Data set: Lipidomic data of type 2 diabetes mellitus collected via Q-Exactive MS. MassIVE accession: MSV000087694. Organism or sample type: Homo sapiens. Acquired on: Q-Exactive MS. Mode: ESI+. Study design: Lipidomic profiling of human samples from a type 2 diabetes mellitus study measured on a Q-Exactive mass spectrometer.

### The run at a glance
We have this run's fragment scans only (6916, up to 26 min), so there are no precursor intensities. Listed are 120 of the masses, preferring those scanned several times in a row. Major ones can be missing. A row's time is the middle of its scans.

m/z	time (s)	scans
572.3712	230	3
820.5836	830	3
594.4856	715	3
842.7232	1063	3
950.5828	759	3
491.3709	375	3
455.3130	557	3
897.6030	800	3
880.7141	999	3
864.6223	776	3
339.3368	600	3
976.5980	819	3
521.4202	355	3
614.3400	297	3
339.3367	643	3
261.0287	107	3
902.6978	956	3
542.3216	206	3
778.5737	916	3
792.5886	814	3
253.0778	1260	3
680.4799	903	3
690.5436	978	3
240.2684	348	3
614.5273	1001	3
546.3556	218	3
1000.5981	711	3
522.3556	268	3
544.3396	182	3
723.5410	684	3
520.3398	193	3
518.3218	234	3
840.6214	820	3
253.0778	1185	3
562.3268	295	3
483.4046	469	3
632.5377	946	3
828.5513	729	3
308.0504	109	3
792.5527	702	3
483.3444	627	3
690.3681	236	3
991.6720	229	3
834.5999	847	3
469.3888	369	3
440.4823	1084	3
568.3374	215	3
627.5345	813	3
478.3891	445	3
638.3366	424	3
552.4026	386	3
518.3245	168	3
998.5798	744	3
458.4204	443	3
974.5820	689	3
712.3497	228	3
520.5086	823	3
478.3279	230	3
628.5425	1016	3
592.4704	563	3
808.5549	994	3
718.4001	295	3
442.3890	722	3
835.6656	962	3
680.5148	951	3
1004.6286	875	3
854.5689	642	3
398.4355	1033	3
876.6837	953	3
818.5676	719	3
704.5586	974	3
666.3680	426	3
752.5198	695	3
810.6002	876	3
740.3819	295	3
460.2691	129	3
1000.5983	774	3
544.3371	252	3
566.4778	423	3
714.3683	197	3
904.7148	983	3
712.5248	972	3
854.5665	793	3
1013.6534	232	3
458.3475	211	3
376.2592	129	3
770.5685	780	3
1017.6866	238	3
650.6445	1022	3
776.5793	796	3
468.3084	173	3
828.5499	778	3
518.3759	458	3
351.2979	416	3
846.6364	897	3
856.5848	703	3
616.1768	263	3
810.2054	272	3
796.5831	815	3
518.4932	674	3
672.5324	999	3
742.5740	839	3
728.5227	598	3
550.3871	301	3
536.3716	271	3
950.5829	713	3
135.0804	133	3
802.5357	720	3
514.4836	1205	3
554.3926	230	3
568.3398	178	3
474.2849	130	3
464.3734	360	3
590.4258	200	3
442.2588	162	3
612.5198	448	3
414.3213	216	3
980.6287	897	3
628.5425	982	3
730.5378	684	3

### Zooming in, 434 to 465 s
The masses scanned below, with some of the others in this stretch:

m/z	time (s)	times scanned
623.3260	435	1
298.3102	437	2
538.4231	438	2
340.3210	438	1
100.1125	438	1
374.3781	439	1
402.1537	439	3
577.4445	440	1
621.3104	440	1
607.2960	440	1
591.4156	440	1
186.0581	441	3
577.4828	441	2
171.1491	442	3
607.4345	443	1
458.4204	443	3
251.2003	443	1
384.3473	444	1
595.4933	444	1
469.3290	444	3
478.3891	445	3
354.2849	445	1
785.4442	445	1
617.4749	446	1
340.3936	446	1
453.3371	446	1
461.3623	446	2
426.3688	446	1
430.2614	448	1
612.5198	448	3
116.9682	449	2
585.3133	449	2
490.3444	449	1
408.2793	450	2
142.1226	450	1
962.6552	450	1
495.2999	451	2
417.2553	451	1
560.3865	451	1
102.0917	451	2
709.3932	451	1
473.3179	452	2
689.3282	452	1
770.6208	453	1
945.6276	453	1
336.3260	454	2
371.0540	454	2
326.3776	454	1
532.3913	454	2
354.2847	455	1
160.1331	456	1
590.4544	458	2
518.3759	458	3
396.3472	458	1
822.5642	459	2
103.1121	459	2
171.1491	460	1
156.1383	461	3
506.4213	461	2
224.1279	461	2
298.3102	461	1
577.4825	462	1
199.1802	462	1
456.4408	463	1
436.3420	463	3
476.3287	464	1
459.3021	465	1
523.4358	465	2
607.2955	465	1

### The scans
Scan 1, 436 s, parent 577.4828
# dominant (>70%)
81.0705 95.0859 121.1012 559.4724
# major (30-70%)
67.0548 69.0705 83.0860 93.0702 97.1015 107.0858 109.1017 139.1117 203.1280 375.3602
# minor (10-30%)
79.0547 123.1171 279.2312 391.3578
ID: The ion is C36H65O5+.
Assigned peaks: 67.0548: C5H7+; 69.0705: C5H9+; 79.0547: C6H7+; 81.0705: C6H9+; 83.0860: C6H11+; 93.0702: C7H9+; 95.0859: C7H11+; 97.1015: C7H13+; 107.0858: C8H11+; 109.1017: C8H13+; 121.1012: C9H13+; 123.1171: C9H15+; 139.1117: C9H15O+; 203.1280: C10H19O4+; 391.3578: C26H47O2+; 559.4724: C36H63O4+

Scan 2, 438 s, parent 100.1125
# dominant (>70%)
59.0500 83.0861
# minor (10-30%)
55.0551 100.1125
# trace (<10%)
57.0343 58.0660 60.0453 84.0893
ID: The ion is C6H14N+.
Assigned peaks: 55.0551: C4H7+; 83.0861: C6H11+; 100.1125: C6H14N+ precursor

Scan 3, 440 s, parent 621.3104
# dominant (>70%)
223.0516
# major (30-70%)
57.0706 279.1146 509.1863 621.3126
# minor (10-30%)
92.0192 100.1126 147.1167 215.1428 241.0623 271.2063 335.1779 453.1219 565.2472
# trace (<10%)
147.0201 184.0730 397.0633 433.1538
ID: C33H51O7P2+; most likely C33H50O7P2 as [M+H]+. No structure assigned.
Assigned peaks: 57.0706: C4H9+; 147.0201: C5H8O3P+; 147.1167: C11H15+; 215.1428: C15H19O+; 223.0516: C11H12O3P+; 241.0623: C11H14O4P+; 271.2063: C19H27O+; 279.1146: C15H20O3P+; 335.1779: C19H28O3P+; 433.1538: C19H31O7P2+; 509.1863: C25H35O7P2+; 621.3126: C33H51O7P2+ precursor

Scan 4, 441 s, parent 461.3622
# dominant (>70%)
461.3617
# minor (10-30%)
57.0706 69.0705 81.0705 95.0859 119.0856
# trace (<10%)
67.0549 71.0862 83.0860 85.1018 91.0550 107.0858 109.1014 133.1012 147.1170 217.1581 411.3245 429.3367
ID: The ion is C29H49O4+.
Assigned peaks: 57.0706: C4H9+; 67.0549: C5H7+; 69.0705: C5H9+; 71.0862: C5H11+; 81.0705: C6H9+; 83.0860: C6H11+; 85.1018: C6H13+; 91.0550: C7H7+; 95.0859: C7H11+; 107.0858: C8H11+; 109.1014: C8H13+; 119.0856: C9H11+; 133.1012: C10H13+; 147.1170: C11H15+; 429.3367: C28H45O3+; 461.3617: C29H49O4+ precursor

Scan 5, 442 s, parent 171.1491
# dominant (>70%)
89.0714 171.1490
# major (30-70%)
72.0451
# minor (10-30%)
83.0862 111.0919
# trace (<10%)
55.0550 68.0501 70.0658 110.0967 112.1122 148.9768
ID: C9H19N2O+; most likely C9H18N2O as [M+H]+. No structure assigned.
Assigned peaks: 55.0550: C4H7+; 70.0658: C4H8N+; 72.0451: C3H6NO+; 83.0862: C6H11+; 89.0714: C3H9N2O+; 111.0919: C6H11N2+; 112.1122: C7H14N+; 171.1490: C9H19N2O+ precursor
Candidates for C9H18N2O [M+H]+, with the chance of each: 0.28 3-Cyclohexyl-1,1-dimethylurea, CN(C)C(=O)NC1CCCCC1; 0.72 not listed

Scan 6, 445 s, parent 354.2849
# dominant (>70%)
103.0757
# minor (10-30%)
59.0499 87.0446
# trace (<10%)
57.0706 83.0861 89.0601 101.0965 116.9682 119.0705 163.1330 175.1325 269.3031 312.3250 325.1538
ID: C17H40NO6+; most likely C17H36O6 as [M+NH4]+. No structure assigned. Class: Organooxygen compounds.
Assigned peaks: 59.0499: C3H7O+; 87.0446: C4H7O2+; 103.0757: C5H11O2+; 175.1325: C9H19O3+
Candidates for C17H36O6 [M+NH4]+, with the chance of each: 0.42 CCCCOCCOCCOCOCCOCCOCCCC; 0.58 not listed

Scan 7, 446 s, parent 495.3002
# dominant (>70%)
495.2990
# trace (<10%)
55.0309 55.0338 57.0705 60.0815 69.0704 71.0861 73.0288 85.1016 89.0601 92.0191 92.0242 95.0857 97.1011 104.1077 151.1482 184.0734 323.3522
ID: Small ions: 151.1482 C11H19+, 104.1077 C5H14NO+, 97.1011 C7H13+, 95.0857 C7H11+, 92.0242 C4H2N3+, 89.0601 C4H9O2+, 85.1016 C6H13+, 73.0288 C3H5O2+, 71.0861 C5H11+, 69.0704 C5H9+, 57.0705 C4H9+. Possible markers: 104.1077 (choline), 89.0601 (polyethylene glycol unit).

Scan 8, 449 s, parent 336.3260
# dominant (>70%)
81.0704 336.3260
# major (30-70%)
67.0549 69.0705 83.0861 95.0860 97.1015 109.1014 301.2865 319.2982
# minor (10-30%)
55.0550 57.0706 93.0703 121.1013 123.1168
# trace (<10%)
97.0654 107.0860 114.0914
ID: A weak lead: FA 22:2 amide, C22H41NO, [M+H]+.
Assigned peaks: 55.0550: C4H7+; 57.0706: C4H9+; 67.0549: C5H7+; 69.0705: C5H9+; 81.0704: C6H9+; 83.0861: C6H11+; 93.0703: C7H9+; 95.0860: C7H11+; 97.0654: C6H9O+; 97.1015: C7H13+; 107.0860: C8H11+; 109.1014: C8H13+; 114.0914: C6H12NO+; 121.1013: C9H13+; 123.1168: C9H15+; 336.3260: C22H42NO+ precursor

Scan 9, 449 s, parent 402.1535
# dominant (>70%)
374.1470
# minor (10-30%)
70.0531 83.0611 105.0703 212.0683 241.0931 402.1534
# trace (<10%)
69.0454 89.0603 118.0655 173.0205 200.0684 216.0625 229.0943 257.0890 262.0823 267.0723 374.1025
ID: Small ions: 105.0703 C8H9+, 83.0611 C4H7N2+, 69.0454 C3H5N2+.

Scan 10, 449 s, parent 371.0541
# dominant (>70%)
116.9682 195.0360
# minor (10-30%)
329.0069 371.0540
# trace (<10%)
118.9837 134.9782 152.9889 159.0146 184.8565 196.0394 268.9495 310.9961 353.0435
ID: Reads as metal adduct ion.

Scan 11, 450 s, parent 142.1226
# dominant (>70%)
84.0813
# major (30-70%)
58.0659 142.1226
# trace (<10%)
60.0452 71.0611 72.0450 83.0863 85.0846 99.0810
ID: C8H16NO+; most likely C8H15NO as [M+H]+. No structure assigned.
Assigned peaks: 58.0659: C3H8N+; 72.0450: C3H6NO+; 84.0813: C5H10N+; 142.1226: C8H16NO+ precursor

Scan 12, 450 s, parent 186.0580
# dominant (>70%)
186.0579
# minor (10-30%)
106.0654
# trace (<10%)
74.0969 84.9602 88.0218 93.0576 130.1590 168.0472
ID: Tentative composition C8H12NO2S+.
Assigned peaks: 88.0218: C3H6NS+; 93.0576: C6H7N+•; 106.0654: C7H8N+; 186.0579: C8H12NO2S+ precursor

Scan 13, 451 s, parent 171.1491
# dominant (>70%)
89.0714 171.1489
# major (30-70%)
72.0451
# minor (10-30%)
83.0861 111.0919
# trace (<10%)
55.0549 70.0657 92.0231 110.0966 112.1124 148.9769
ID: C9H19N2O+; most likely C9H18N2O as [M+H]+. No structure assigned.
Assigned peaks: 55.0549: C4H7+; 70.0657: C4H8N+; 72.0451: C3H6NO+; 83.0861: C6H11+; 89.0714: C3H9N2O+; 110.0966: C7H12N+; 111.0919: C6H11N2+; 112.1124: C7H14N+; 171.1489: C9H19N2O+ precursor
Candidates for C9H18N2O [M+H]+, with the chance of each: 0.28 3-Cyclohexyl-1,1-dimethylurea, CN(C)C(=O)NC1CCCCC1; 0.72 not listed

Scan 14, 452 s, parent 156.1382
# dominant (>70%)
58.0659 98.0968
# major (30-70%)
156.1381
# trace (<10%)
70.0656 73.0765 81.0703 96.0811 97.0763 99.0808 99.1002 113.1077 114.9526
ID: [M+H]+ of C9H17NO; best candidate, uncertain: Triacetonamine, CC1(C)CC(=O)CC(C)(C)N1.
Assigned peaks: 58.0659: C3H8N+; 96.0811: C6H10N+; 98.0968: C6H12N+; 156.1381: C9H18NO+ precursor
Candidates for C9H17NO [M+H]+, with the chance of each: 0.66 Triacetonamine, CC1(C)CC(=O)CC(C)(C)N1; 0.34 not listed

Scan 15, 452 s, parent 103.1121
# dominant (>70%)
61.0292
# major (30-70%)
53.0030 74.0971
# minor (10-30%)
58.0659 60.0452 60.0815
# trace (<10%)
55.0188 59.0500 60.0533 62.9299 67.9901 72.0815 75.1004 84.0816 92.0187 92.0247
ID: Small ions: 74.0971 C4H12N+, 72.0815 C4H10N+.

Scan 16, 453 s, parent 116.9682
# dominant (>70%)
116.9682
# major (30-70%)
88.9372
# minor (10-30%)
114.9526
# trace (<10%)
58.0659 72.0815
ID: Reads as inorganic or metal-containing ion.

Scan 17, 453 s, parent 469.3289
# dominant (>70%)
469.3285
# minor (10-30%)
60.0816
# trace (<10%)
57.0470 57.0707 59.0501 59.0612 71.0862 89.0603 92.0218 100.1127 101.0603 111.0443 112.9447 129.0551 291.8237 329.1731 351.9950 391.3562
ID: Tentative composition C28H46NaO4+. A better scan would help confirm this.

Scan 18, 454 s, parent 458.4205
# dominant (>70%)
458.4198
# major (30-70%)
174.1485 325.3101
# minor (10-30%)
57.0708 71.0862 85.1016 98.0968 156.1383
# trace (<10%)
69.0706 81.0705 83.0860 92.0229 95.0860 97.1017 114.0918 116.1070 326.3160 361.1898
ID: The ion is C27H56NO4+. Class: Fatty Acyls.
Assigned peaks: 57.0708: C4H9+; 69.0706: C5H9+; 71.0862: C5H11+; 81.0705: C6H9+; 83.0860: C6H11+; 85.1016: C6H13+; 95.0860: C7H11+; 97.1017: C7H13+; 98.0968: C6H12N+; 114.0918: C6H12NO+; 116.1070: C6H14NO+; 156.1383: C9H18NO+; 174.1485: C9H20NO2+; 325.3101: C21H41O2+; 458.4198: C27H56NO4+ precursor

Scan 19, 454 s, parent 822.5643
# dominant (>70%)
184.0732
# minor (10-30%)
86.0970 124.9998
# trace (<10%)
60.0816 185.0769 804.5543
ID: C46H81NO9P+; most likely C46H80NO9P as [M+H]+. No structure assigned. Class: Glycerophospholipids.
Assigned peaks: 60.0816: C3H10N+; 86.0970: C5H12N+; 124.9998: C2H6O4P+; 184.0732: C5H15NO4P+; 804.5543: C46H79NO8P+

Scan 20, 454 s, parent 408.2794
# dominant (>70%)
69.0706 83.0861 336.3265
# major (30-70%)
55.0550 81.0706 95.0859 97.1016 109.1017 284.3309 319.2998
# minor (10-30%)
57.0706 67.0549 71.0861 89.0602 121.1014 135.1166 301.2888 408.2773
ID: Small ions: 121.1014 C9H13+, 109.1017 C8H13+, 97.1016 C7H13+, 95.0859 C7H11+, 89.0602 C4H9O2+, 83.0861 C6H11+, 81.0706 C6H9+, 71.0861 C5H11+, 69.0706 C5H9+, 67.0549 C5H7+.

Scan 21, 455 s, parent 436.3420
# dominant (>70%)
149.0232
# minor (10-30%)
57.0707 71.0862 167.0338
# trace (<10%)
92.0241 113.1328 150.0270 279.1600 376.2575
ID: C26H46NO4+; most likely C26H42O4 as [M+NH4]+. No structure assigned. Class: Benzene and substituted derivatives.
Assigned peaks: 57.0707: C4H9+; 71.0862: C5H11+; 149.0232: C8H5O3+; 167.0338: C8H7O4+; 279.1600: C16H23O4+
Candidates for C26H42O4 [M+NH4]+, with the chance of each: 0.11 Dinonyl phthalate, CCCCCCCCCOC(=O)c1ccccc1C(=O)OCCCCCCCCC; 0.05 Octyl decyl phthalate, CCCCCCCCCCOC(=O)c1ccccc1C(=O)OCCCCCCCC; 0.04 1-O-heptyl 2-O-undecyl benzene-1,2-dicarboxylate, CCCCCCCCCCCOC(=O)c1ccccc1C(=O)OCCCCCCC; 0.03 bis(2-ethylheptyl) benzene-1,2-dicarboxylate, CCCCCC(CC)COC(=O)c1ccccc1C(=O)OCC(CC)CCCCC; 0.77 not listed

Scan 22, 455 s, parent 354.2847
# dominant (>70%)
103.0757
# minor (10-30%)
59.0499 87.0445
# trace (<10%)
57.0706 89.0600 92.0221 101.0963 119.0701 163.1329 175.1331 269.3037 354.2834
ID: C17H40NO6+; most likely C17H36O6 as [M+NH4]+. No structure assigned. Class: Organooxygen compounds.
Assigned peaks: 59.0499: C3H7O+; 87.0445: C4H7O2+; 103.0757: C5H11O2+; 175.1331: C9H19O3+; 354.2834: C17H40NO6+ precursor
Candidates for C17H36O6 [M+NH4]+, with the chance of each: 0.42 CCCCOCCOCCOCOCCOCCOCCCC; 0.58 not listed

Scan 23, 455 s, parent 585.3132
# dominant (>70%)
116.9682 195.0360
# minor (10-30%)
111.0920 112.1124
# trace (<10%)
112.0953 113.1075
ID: Small ions: 112.1124 C7H14N+, 111.0920 C6H11N2+.

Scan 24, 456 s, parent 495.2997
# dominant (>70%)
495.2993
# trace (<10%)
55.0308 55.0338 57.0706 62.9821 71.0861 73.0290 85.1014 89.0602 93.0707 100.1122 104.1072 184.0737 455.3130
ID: Small ions: 104.1072 C5H14NO+, 100.1122 C6H14N+, 89.0602 C4H9O2+, 85.1014 C6H13+, 73.0290 C3H5O2+, 71.0861 C5H11+, 57.0706 C4H9+. Possible markers: 104.1072 (choline), 89.0602 (polyethylene glycol unit).

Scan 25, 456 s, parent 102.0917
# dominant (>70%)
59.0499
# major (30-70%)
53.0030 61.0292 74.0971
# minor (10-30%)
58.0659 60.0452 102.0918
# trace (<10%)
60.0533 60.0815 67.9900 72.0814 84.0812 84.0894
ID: Tentative composition C5H12NO+. Possibly formed in the source.
Assigned peaks: 58.0659: C3H8N+; 59.0499: C3H7O+; 60.0452: C2H6NO+; 60.0815: C3H10N+; 72.0814: C4H10N+; 74.0971: C4H12N+; 84.0812: C5H10N+; 102.0918: C5H12NO+ precursor

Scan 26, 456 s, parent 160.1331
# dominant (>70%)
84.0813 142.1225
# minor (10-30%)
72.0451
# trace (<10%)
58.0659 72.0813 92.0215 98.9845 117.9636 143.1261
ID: The ion is C8H18NO2+.
Assigned peaks: 58.0659: C3H8N+; 72.0451: C3H6NO+; 84.0813: C5H10N+; 142.1225: C8H16NO+

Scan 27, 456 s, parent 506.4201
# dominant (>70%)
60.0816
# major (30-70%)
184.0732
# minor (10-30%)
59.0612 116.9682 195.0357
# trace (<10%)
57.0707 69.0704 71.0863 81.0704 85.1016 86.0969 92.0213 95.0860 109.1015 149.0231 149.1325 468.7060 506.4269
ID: Small ions: 86.0969 C5H12N+, 85.1016 C6H13+, 71.0863 C5H11+.

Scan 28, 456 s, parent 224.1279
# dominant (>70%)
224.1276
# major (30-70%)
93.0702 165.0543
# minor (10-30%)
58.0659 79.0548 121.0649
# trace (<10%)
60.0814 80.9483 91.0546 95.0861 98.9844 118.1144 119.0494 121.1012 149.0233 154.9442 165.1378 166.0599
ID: The ion is C12H18NO3+.
Assigned peaks: 58.0659: C3H8N+; 60.0814: C3H10N+; 79.0548: C6H7+; 91.0546: C7H7+; 93.0702: C7H9+; 95.0861: C7H11+; 119.0494: C8H7O+; 121.0649: C8H9O+; 121.1012: C9H13+; 165.0543: C9H9O3+; 224.1276: C12H18NO3+ precursor
Candidates for C12H18NO3 [M]+, with the chance of each: 0.10 tyrosine betaine, C[N+](C)(C)C(Cc1ccc(O)cc1)C(=O)O; 0.05 C[N+](C)(C)CC(OC(=O)O)c1ccccc1 (in silico); 0.85 not listed

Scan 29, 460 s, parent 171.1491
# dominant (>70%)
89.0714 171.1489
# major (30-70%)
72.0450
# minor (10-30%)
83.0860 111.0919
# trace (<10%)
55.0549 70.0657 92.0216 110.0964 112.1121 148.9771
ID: C9H19N2O+; most likely C9H18N2O as [M+H]+. No structure assigned.
Assigned peaks: 55.0549: C4H7+; 70.0657: C4H8N+; 72.0450: C3H6NO+; 83.0860: C6H11+; 89.0714: C3H9N2O+; 111.0919: C6H11N2+; 112.1121: C7H14N+; 171.1489: C9H19N2O+ precursor
Candidates for C9H18N2O [M+H]+, with the chance of each: 0.28 3-Cyclohexyl-1,1-dimethylurea, CN(C)C(=O)NC1CCCCC1; 0.72 not listed

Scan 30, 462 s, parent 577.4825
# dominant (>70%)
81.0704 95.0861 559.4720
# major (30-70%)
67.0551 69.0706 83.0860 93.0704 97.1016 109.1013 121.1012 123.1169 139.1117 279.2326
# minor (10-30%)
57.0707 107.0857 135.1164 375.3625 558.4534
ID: The ion is C36H65O5+.
Assigned peaks: 57.0707: C4H9+; 67.0551: C5H7+; 69.0706: C5H9+; 81.0704: C6H9+; 83.0860: C6H11+; 93.0704: C7H9+; 95.0861: C7H11+; 97.1016: C7H13+; 107.0857: C8H11+; 109.1013: C8H13+; 121.1012: C9H13+; 123.1169: C9H15+; 135.1164: C10H15+; 139.1117: C9H15O+; 279.2326: C18H31O2+; 375.3625: C26H47O+; 559.4720: C36H63O4+

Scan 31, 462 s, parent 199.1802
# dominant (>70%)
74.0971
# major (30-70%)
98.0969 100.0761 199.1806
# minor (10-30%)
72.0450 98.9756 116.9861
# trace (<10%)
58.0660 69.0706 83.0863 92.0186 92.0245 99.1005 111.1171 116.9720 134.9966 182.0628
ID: C11H23N2O+; most likely C11H22N2O as [M+H]+. No structure assigned.
Assigned peaks: 72.0450: C3H6NO+; 74.0971: C4H12N+; 98.0969: C6H12N+; 100.0761: C5H10NO+; 199.1806: C11H23N2O+ precursor
Candidates for C11H22N2O [M+H]+, with the chance of each: 0.14 3-cyclohexyl-1,1-diethylurea, CCN(CC)C(=O)NC1CCCCC1; 0.86 not listed

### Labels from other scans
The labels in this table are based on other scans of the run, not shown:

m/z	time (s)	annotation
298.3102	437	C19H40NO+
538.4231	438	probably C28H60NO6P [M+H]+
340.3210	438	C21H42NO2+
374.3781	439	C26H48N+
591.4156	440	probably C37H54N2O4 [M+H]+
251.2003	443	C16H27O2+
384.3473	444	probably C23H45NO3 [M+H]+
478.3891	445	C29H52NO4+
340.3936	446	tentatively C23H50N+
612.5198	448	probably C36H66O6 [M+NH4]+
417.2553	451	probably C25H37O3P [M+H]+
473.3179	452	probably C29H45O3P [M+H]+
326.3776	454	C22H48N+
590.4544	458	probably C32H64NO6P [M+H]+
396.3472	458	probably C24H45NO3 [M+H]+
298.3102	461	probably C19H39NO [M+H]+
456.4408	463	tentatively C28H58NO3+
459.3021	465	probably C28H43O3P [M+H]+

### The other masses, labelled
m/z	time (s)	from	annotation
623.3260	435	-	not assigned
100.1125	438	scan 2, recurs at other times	C6H14N+ (perhaps background, or a peak's tail)
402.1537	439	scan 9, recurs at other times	not assigned (perhaps background, or a peak's tail)
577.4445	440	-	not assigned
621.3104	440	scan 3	probably C33H50O7P2 [M+H]+
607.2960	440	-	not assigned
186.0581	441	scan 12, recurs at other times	tentatively C8H12NO2S+ (perhaps background, or a peak's tail)
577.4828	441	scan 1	C36H65O5+
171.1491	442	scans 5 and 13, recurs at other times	probably C9H18N2O [M+H]+ (perhaps background, or a peak's tail)
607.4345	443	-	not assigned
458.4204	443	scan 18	C27H56NO4+
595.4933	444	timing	probably [M+H]+ of the molecule that gives 612.5198 (C36H66O6)
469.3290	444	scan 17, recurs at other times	tentatively C28H46NaO4+ (perhaps background, or a peak's tail)
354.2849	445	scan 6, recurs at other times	probably C17H36O6 [M+NH4]+ (perhaps background, or a peak's tail)
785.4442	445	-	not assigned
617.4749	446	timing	probably [M+Na]+ of the molecule that gives 612.5198 (C36H66O6)
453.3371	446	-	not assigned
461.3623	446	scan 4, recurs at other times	C29H49O4+ (perhaps background, or a peak's tail)
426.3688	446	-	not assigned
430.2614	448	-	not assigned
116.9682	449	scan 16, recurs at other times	probably an inorganic or metal-containing ion (perhaps background, or a peak's tail)
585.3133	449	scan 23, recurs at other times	not assigned (perhaps background, or a peak's tail)
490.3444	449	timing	probably [M+NH4]+ of the molecule that gives 473.3179 (C29H45O3P)
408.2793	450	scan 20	not assigned
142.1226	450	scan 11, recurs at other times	probably C8H15NO [M+H]+ (perhaps background, or a peak's tail)
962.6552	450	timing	probably [2M+NH4]+ of the molecule that gives 473.3179 (C29H45O3P)
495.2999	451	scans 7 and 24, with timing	probably [M+Na]+ of the molecule that gives 473.3179 (C29H45O3P)
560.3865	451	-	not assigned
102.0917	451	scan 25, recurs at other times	tentatively C5H12NO+ (perhaps background, or a peak's tail)
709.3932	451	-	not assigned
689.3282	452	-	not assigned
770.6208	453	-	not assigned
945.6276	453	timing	probably [2M+H]+ of the molecule that gives 473.3179 (C29H45O3P)
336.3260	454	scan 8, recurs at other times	tentatively FA 22:2 amide, C22H41NO [M+H]+, usually a lab contaminant (perhaps background, or a peak's tail)
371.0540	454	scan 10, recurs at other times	probably a metal adduct ion (perhaps background, or a peak's tail)
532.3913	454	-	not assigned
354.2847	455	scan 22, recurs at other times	probably C17H36O6 [M+NH4]+ (perhaps background, or a peak's tail)
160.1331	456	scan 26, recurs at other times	C8H18NO2+ (perhaps background, or a peak's tail)
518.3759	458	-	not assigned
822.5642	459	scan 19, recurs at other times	probably C46H80NO9P [M+H]+ (perhaps background, or a peak's tail)
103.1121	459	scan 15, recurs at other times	not assigned (perhaps background, or a peak's tail)
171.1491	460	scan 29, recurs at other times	probably C9H18N2O [M+H]+ (perhaps background, or a peak's tail)
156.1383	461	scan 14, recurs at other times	tentatively Triacetonamine, C9H17NO [M+H]+, usually a lab contaminant (perhaps background, or a peak's tail)
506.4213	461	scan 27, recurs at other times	not assigned (perhaps background, or a peak's tail)
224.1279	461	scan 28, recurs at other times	C12H18NO3+ (perhaps background, or a peak's tail)
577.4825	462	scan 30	C36H65O5+
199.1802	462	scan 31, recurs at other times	probably C11H22N2O [M+H]+ (perhaps background, or a peak's tail)
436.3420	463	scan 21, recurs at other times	probably C26H42O4 [M+NH4]+ (perhaps background, or a peak's tail)
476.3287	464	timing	probably [M+NH4]+ of the molecule that gives 459.3021 (C28H43O3P)
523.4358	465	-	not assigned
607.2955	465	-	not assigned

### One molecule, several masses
- At 448 s, 3 masses probably come from one molecule, C36H66O6: 612.5198 [M+NH4]+, 595.4933 [M+H]+ and 617.4749 [M+Na]+.
- At 452 s, 5 masses probably come from one molecule, C29H45O3P: 473.3179 [M+H]+, 495.2999 [M+Na]+, 490.3444 [M+NH4]+, 945.6276 [2M+H]+ and 962.6552 [2M+NH4]+.
- At 465 s, 2 masses probably come from one molecule, C28H43O3P: 459.3021 [M+H]+ and 476.3287 [M+NH4]+.